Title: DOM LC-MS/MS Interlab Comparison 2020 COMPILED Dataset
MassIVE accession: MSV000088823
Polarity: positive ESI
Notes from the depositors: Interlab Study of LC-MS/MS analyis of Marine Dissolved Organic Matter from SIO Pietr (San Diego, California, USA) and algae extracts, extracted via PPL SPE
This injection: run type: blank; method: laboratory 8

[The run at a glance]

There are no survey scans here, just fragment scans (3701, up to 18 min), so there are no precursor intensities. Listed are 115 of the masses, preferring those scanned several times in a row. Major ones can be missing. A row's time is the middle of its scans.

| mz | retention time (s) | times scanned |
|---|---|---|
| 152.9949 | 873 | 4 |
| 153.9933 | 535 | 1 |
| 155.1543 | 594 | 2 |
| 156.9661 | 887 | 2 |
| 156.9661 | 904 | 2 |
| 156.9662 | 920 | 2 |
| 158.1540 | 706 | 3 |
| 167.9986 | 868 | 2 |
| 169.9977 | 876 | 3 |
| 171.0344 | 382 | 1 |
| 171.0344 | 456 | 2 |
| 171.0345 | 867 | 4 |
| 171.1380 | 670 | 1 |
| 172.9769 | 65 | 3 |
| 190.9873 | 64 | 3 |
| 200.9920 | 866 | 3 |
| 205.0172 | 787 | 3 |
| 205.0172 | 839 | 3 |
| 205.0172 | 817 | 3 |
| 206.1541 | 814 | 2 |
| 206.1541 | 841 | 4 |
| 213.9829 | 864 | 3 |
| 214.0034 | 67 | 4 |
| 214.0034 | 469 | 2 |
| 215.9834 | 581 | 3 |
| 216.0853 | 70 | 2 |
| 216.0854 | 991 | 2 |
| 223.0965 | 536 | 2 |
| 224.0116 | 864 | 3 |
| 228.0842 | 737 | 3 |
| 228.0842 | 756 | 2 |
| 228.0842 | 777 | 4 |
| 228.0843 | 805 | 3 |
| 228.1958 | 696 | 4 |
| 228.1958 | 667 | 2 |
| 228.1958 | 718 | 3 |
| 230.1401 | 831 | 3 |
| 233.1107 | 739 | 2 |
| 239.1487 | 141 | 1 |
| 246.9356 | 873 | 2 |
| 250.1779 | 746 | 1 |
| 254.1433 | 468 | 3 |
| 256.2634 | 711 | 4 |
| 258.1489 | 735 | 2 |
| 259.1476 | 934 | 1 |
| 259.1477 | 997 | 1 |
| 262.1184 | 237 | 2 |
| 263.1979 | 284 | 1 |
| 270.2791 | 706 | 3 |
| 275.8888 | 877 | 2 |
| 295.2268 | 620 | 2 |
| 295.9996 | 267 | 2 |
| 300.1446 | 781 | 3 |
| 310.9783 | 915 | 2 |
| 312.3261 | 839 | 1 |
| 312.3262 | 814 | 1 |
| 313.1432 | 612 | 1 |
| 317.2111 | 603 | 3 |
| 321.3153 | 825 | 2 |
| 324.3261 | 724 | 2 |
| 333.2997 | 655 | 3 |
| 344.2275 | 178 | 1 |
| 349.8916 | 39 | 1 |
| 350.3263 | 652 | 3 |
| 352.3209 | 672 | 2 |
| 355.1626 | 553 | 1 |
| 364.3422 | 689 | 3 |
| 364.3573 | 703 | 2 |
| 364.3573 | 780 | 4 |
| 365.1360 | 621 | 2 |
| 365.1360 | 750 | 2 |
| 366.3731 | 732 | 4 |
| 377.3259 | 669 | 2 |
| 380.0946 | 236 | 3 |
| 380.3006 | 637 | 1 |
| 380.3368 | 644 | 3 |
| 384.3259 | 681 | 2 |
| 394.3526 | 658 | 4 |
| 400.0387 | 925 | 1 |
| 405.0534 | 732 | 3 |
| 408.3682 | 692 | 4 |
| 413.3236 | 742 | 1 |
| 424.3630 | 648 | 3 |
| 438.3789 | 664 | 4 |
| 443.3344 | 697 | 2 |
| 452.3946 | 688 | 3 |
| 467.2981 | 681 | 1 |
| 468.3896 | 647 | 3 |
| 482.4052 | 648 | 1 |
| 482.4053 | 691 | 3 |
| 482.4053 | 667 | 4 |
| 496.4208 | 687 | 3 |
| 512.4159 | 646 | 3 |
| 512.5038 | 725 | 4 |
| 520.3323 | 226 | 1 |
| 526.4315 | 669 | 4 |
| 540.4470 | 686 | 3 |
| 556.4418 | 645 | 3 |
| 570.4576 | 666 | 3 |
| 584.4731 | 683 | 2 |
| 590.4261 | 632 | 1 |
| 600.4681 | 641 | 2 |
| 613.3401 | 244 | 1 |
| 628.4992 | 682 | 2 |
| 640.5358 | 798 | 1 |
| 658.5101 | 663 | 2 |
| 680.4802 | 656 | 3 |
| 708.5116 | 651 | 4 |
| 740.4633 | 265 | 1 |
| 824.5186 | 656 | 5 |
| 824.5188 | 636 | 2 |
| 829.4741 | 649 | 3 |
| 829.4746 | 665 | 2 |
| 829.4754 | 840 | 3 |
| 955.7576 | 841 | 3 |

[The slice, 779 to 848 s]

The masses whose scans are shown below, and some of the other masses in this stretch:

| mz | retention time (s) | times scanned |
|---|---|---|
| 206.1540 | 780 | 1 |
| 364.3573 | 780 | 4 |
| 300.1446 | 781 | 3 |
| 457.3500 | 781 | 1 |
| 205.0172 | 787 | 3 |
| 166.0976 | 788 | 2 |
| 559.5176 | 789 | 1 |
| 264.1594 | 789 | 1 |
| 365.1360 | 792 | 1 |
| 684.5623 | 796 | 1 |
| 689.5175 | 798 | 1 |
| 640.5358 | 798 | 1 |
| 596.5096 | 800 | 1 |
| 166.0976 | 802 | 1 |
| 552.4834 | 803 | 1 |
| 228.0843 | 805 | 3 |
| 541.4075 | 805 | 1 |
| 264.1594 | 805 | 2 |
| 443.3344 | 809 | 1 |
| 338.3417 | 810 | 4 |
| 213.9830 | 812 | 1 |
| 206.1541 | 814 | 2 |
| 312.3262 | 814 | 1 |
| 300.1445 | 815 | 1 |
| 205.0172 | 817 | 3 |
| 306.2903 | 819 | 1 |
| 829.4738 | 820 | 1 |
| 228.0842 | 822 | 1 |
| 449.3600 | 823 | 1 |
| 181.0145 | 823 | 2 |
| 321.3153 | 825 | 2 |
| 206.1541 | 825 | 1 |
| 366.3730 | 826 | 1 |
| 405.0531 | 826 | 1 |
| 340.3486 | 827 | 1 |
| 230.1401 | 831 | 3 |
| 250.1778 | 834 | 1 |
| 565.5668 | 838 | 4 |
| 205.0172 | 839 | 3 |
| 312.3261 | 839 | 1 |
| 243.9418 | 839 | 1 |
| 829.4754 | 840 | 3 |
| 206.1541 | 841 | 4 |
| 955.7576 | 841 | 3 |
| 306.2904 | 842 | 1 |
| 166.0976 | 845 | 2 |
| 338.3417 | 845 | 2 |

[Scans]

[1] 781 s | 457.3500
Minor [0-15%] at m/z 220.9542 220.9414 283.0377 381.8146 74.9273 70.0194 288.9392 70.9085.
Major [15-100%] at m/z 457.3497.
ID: Composition C24H50NaO6+; not identified further. Another ion of the same compound would help confirm this.

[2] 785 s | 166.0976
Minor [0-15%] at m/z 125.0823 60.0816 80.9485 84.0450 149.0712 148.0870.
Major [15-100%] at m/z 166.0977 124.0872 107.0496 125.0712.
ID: Assigned product ions: 124.0872 C6H10N3+, 107.0496 C7H7O+. Ion C8H12N3O+, likely [M+H]+ of C8H11N3O; structure open. (p = 0.86).
Structure candidates for C8H11N3O [M+H]+, most likely first: N-(2,5-dimethylpyrimidin-4-yl)acetamide, CC(=O)Nc1nc(C)ncc1C (in silico), p=0.09; CC(=O)Nc1cnc(C)nc1C (in silico), p=0.04; CC(=O)Nc1nc(C)cnc1C (in silico), p=0.04; something else, p=0.83

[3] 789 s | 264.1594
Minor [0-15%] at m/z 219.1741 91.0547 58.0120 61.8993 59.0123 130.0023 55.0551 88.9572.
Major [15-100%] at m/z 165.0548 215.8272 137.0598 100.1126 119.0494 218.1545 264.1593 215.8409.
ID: Peaks explained: 165.0548 C9H9O3+, 137.0598 C8H9O2+, 119.0494 C8H7O+, 100.1126 C6H14N+. Ion C15H22NO3+, likely [M+H]+ of C15H21NO3; structure open. (p = 0.95).
Structure candidates for C15H21NO3 [M+H]+, most likely first: 2-(cyclohexylamino)-2-(4-hydroxyphenyl)propanoic acid, CC(NC1CCCCC1)(C(=O)O)c1ccc(O)cc1, p=0.21; something else, p=0.79

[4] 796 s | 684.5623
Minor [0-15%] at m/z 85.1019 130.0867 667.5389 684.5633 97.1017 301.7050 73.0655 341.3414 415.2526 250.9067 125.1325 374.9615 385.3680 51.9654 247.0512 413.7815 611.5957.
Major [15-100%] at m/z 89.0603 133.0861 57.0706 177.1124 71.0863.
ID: Losses from the precursor: NH3 to 667.5389. Peaks explained: 667.5389 C36H75O10+, 85.1019 C6H13+, 71.0863 C5H11+, 57.0706 C4H9+. Tentatively CCCCCCCCCCCCCCCCCCOCCOCCOCCOCCOCCOCCOCCOCCOCCO or a related isomer (C36H74O10, [M+NH4]+). (p = 0.52).
Structure candidates for C36H74O10 [M+NH4]+, most likely first: CCCCCCCCCCCCCCCCCCOCCOCCOCCOCCOCCOCCOCCOCCOCCO, p=0.33; something else, p=0.67

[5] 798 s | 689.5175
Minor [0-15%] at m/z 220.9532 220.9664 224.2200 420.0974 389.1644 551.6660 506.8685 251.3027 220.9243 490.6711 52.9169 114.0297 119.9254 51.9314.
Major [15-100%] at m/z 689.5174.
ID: Comes out with scan 4, and the two masses fit one molecule, C36H74O10, as [M+NH4]+ there and [M+Na]+ here. That would make the ion C36H74NaO10+.

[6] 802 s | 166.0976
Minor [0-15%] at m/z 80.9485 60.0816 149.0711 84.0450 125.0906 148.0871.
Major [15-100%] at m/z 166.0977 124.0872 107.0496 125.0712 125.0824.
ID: Fragments: 149.0711 C8H9N2O+, 148.0871 C8H10N3+, 125.0712 C6H9N2O+, 124.0872 C6H10N3+, 107.0496 C7H7O+, 84.0450 C4H6NO+. Ion C8H12N3O+, likely [M+H]+ of C8H11N3O; structure open. (p = 0.86).
Structure candidates for C8H11N3O [M+H]+, most likely first: N-(2,5-dimethylpyrimidin-4-yl)acetamide, CC(=O)Nc1nc(C)ncc1C (in silico), p=0.09; CC(=O)Nc1cnc(C)nc1C (in silico), p=0.04; CC(=O)Nc1nc(C)cnc1C (in silico), p=0.04; something else, p=0.83

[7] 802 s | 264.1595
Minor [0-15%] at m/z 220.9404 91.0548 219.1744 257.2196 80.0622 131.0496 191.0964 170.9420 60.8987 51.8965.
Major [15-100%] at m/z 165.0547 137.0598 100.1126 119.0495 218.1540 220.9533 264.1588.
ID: Assigned ions: 165.0547 C9H9O3+, 137.0598 C8H9O2+, 100.1126 C6H14N+. Ion C15H22NO3+, likely [M+H]+ of C15H21NO3; structure open. (p = 0.97). Likely class: Carboxylic acids and derivatives.
Structure candidates for C15H21NO3 [M+H]+, most likely first: 2-(cyclohexylamino)-2-(4-hydroxyphenyl)propanoic acid, CC(NC1CCCCC1)(C(=O)O)c1ccc(O)cc1, p=0.21; something else, p=0.79

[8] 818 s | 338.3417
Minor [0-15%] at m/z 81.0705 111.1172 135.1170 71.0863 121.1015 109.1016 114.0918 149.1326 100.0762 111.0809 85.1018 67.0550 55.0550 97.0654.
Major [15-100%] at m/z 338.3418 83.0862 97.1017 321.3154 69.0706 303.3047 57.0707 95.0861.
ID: Losses from the precursor: NH3 to 321.3154, H2O + NH3 to 303.3047. Fragment formulas: 321.3154 C22H41O+, 97.1017 C7H13+, 83.0862 C6H11+. A weak lead: FA 22:1 amide, C22H43NO, [M+H]+. (p = 0.58)

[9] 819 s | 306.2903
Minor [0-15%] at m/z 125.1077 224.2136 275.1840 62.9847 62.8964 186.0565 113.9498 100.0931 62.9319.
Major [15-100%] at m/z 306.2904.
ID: Fragment formulas: 224.2136 C13H26N3+, 125.1077 C7H13N2+. [M+H]+ of C19H35N3; best candidate, uncertain: 1,2,3-tricyclohexylguanidine, C1CCC(N=C(NC2CCCCC2)NC2CCCCC2)CC1.

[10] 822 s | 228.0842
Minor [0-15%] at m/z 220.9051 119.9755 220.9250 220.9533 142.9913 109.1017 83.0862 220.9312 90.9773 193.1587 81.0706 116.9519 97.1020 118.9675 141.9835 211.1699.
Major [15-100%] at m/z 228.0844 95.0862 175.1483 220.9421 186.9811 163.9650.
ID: Not annotated.

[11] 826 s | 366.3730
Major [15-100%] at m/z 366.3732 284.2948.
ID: Likely N-cyclohexyloctadecanamide, CCCCCCCCCCCCCCCCCC(=O)NC1CCCCC1 or a close isomer (C24H47NO, [M+H]+). (p = 0.76)

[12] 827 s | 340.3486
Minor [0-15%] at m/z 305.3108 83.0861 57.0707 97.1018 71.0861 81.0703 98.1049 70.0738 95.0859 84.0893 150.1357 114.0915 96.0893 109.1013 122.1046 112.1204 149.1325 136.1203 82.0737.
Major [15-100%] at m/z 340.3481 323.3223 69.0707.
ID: Losses from the precursor: NH3 to 323.3223. Tentative composition C22H44NO+. What was isolated is the M+2 isotope of that ion.

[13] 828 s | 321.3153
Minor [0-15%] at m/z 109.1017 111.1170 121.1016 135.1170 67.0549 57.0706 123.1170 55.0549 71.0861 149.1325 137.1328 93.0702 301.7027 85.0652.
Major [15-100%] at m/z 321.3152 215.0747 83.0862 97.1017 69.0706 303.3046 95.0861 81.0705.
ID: Fragments: 97.1017 C7H13+, 83.0862 C6H11+. Tentative composition C22H41O+. (p = 0.84)

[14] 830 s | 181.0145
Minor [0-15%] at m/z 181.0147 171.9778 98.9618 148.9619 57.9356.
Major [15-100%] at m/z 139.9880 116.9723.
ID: Likely inorganic or metal-containing ion. (p = 0.80)

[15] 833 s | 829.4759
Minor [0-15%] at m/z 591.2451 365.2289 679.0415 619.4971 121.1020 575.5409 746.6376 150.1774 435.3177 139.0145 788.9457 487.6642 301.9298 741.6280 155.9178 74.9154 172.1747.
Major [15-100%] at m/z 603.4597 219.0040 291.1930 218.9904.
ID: No annotation.

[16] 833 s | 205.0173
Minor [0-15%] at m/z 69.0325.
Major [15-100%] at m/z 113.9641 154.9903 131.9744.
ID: Reads as iron adduct ion (FeC7H9N4+). (p = 0.87)

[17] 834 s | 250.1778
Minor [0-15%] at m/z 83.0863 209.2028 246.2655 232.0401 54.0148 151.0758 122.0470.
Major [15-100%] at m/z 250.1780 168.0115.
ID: Composition C13H25NNaO2+; not identified further. Another ion of the same compound would help confirm this.

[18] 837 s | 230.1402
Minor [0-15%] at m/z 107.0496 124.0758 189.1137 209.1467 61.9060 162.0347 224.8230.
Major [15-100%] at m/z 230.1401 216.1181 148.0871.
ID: Tentative composition C12H16N5+. Another ion of the same compound would help confirm this.

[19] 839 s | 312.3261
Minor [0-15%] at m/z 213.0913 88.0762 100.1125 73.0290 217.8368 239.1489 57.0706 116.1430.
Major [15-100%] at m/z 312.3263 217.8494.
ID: Tentative composition C20H42NO+. A better scan would help confirm this.

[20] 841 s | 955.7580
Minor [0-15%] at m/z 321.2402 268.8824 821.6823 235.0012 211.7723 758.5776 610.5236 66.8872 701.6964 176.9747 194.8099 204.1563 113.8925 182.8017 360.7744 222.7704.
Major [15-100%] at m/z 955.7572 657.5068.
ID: Fragment formulas: 657.5068 C39H70NaO6+, 321.2402 C18H34NaO3+. Tentative composition C57H104NaO9+.

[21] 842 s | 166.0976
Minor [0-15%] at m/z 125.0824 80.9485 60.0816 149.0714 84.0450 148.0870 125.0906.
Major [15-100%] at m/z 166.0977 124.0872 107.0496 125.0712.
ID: Losses from the precursor: C2H2O to 124.0872. Assigned ions: 149.0714 C8H9N2O+, 148.0870 C8H10N3+, 125.0712 C6H9N2O+, 124.0872 C6H10N3+, 107.0496 C7H7O+, 84.0450 C4H6NO+. Ion C8H12N3O+, likely [M+H]+ of C8H11N3O; structure open. (p = 0.86).
Structure candidates for C8H11N3O [M+H]+, most likely first: N-(2,5-dimethylpyrimidin-4-yl)acetamide, CC(=O)Nc1nc(C)ncc1C (in silico), p=0.09; CC(=O)Nc1cnc(C)nc1C (in silico), p=0.04; CC(=O)Nc1nc(C)cnc1C (in silico), p=0.04; something else, p=0.83

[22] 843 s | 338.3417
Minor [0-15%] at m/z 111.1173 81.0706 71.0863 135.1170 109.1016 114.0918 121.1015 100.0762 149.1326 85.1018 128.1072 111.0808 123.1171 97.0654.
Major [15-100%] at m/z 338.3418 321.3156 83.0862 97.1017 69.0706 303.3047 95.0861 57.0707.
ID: Losses from the precursor: NH3 to 321.3156, H2O + NH3 to 303.3047. Fragments: 321.3156 C22H41O+, 83.0862 C6H11+. Ion C22H44NO+, likely [M+H]+ of C22H43NO; structure open. (p = 0.95) Likely class: Fatty Acyls.

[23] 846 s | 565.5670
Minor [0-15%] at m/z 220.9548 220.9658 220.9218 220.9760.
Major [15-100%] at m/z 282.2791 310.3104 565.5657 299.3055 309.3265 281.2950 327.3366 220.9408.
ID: Fragment formulas: 310.3104 C20H40NO+, 309.3265 C20H41N2+, 282.2791 C18H36NO+, 281.2950 C18H37N2+. Likely N-[2-(hexadecanoylamino)ethyl]octadecanamide, CCCCCCCCCCCCCCCCCC(=O)NCCNC(=O)CCCCCCCCCCCCCCC or a close isomer (C36H72N2O2, [M+H]+). (p = 0.72)

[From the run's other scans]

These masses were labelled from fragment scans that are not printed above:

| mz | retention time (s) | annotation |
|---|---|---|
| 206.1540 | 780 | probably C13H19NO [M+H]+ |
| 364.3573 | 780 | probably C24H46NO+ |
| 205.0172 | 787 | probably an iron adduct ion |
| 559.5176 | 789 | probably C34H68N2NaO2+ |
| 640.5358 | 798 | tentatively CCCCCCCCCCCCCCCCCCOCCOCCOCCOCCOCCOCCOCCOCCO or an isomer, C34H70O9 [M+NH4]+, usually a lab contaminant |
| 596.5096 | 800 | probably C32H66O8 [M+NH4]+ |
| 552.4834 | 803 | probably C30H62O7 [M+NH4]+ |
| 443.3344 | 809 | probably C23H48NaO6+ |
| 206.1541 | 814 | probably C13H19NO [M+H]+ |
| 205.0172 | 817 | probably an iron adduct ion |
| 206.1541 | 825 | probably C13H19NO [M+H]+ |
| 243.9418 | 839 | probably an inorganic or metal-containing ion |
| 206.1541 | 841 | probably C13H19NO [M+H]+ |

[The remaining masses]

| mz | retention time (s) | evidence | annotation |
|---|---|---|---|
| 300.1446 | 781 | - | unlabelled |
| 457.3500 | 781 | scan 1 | probably C24H50NaO6+ |
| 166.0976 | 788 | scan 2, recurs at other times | probably C8H11N3O [M+H]+ (perhaps background, or a peak's tail) |
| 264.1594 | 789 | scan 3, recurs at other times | probably C15H21NO3 [M+H]+ (perhaps background, or a peak's tail) |
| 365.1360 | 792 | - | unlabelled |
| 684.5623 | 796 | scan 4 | tentatively CCCCCCCCCCCCCCCCCCOCCOCCOCCOCCOCCOCCOCCOCCOCCO or an isomer, C36H74O10 [M+NH4]+, usually a lab contaminant |
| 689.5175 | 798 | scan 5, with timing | probably [M+Na]+ of the molecule that gives 684.5623 (C36H74O10), usually a lab contaminant |
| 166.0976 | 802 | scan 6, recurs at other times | probably C8H11N3O [M+H]+ (perhaps background, or a peak's tail) |
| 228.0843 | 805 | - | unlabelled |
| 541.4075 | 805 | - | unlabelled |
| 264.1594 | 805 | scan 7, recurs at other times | probably C15H21NO3 [M+H]+ (perhaps background, or a peak's tail) |
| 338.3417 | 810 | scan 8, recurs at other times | tentatively FA 22:1 amide, C22H43NO [M+H]+, usually a lab contaminant (perhaps background, or a peak's tail) |
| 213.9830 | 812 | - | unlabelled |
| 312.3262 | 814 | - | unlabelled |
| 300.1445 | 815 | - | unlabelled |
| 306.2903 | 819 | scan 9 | tentatively 1,2,3-tricyclohexylguanidine, C19H35N3 [M+H]+, usually a lab contaminant |
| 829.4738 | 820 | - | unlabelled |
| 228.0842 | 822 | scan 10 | unlabelled |
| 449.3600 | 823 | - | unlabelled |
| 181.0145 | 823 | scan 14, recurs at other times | probably an inorganic or metal-containing ion (perhaps background, or a peak's tail) |
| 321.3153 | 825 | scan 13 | tentatively C22H41O+ |
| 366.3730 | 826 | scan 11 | likely N-cyclohexyloctadecanamide or an isomer, C24H47NO [M+H]+, usually a lab contaminant |
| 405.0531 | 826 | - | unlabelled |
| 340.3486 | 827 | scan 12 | perhaps an isotope peak of C22H44NO+ |
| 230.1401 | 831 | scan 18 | tentatively C12H16N5+ |
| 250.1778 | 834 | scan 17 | probably C13H25NNaO2+ |
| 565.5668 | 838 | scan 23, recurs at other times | likely N-[2-(hexadecanoylamino)ethyl]octadecanamide or an isomer, C36H72N2O2 [M+H]+, usually a lab contaminant (perhaps background, or a peak's tail) |
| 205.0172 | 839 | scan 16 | probably an iron adduct ion |
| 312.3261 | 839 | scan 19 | tentatively C20H42NO+ |
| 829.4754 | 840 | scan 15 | unlabelled |
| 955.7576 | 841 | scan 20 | tentatively C57H104NaO9+ |
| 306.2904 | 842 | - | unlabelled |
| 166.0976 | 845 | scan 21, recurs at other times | probably C8H11N3O [M+H]+ (perhaps background, or a peak's tail) |
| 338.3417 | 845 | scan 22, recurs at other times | probably C22H43NO [M+H]+ (perhaps background, or a peak's tail) |

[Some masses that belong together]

- At 796 s, 2 masses probably come from one molecule, tentatively CCCCCCCCCCCCCCCCCCOCCOCCOCCOCCOCCOCCOCCOCCOCCO or an isomer (C36H74O10), usually a lab contaminant: 684.5623 [M+NH4]+ and 689.5175 [M+Na]+.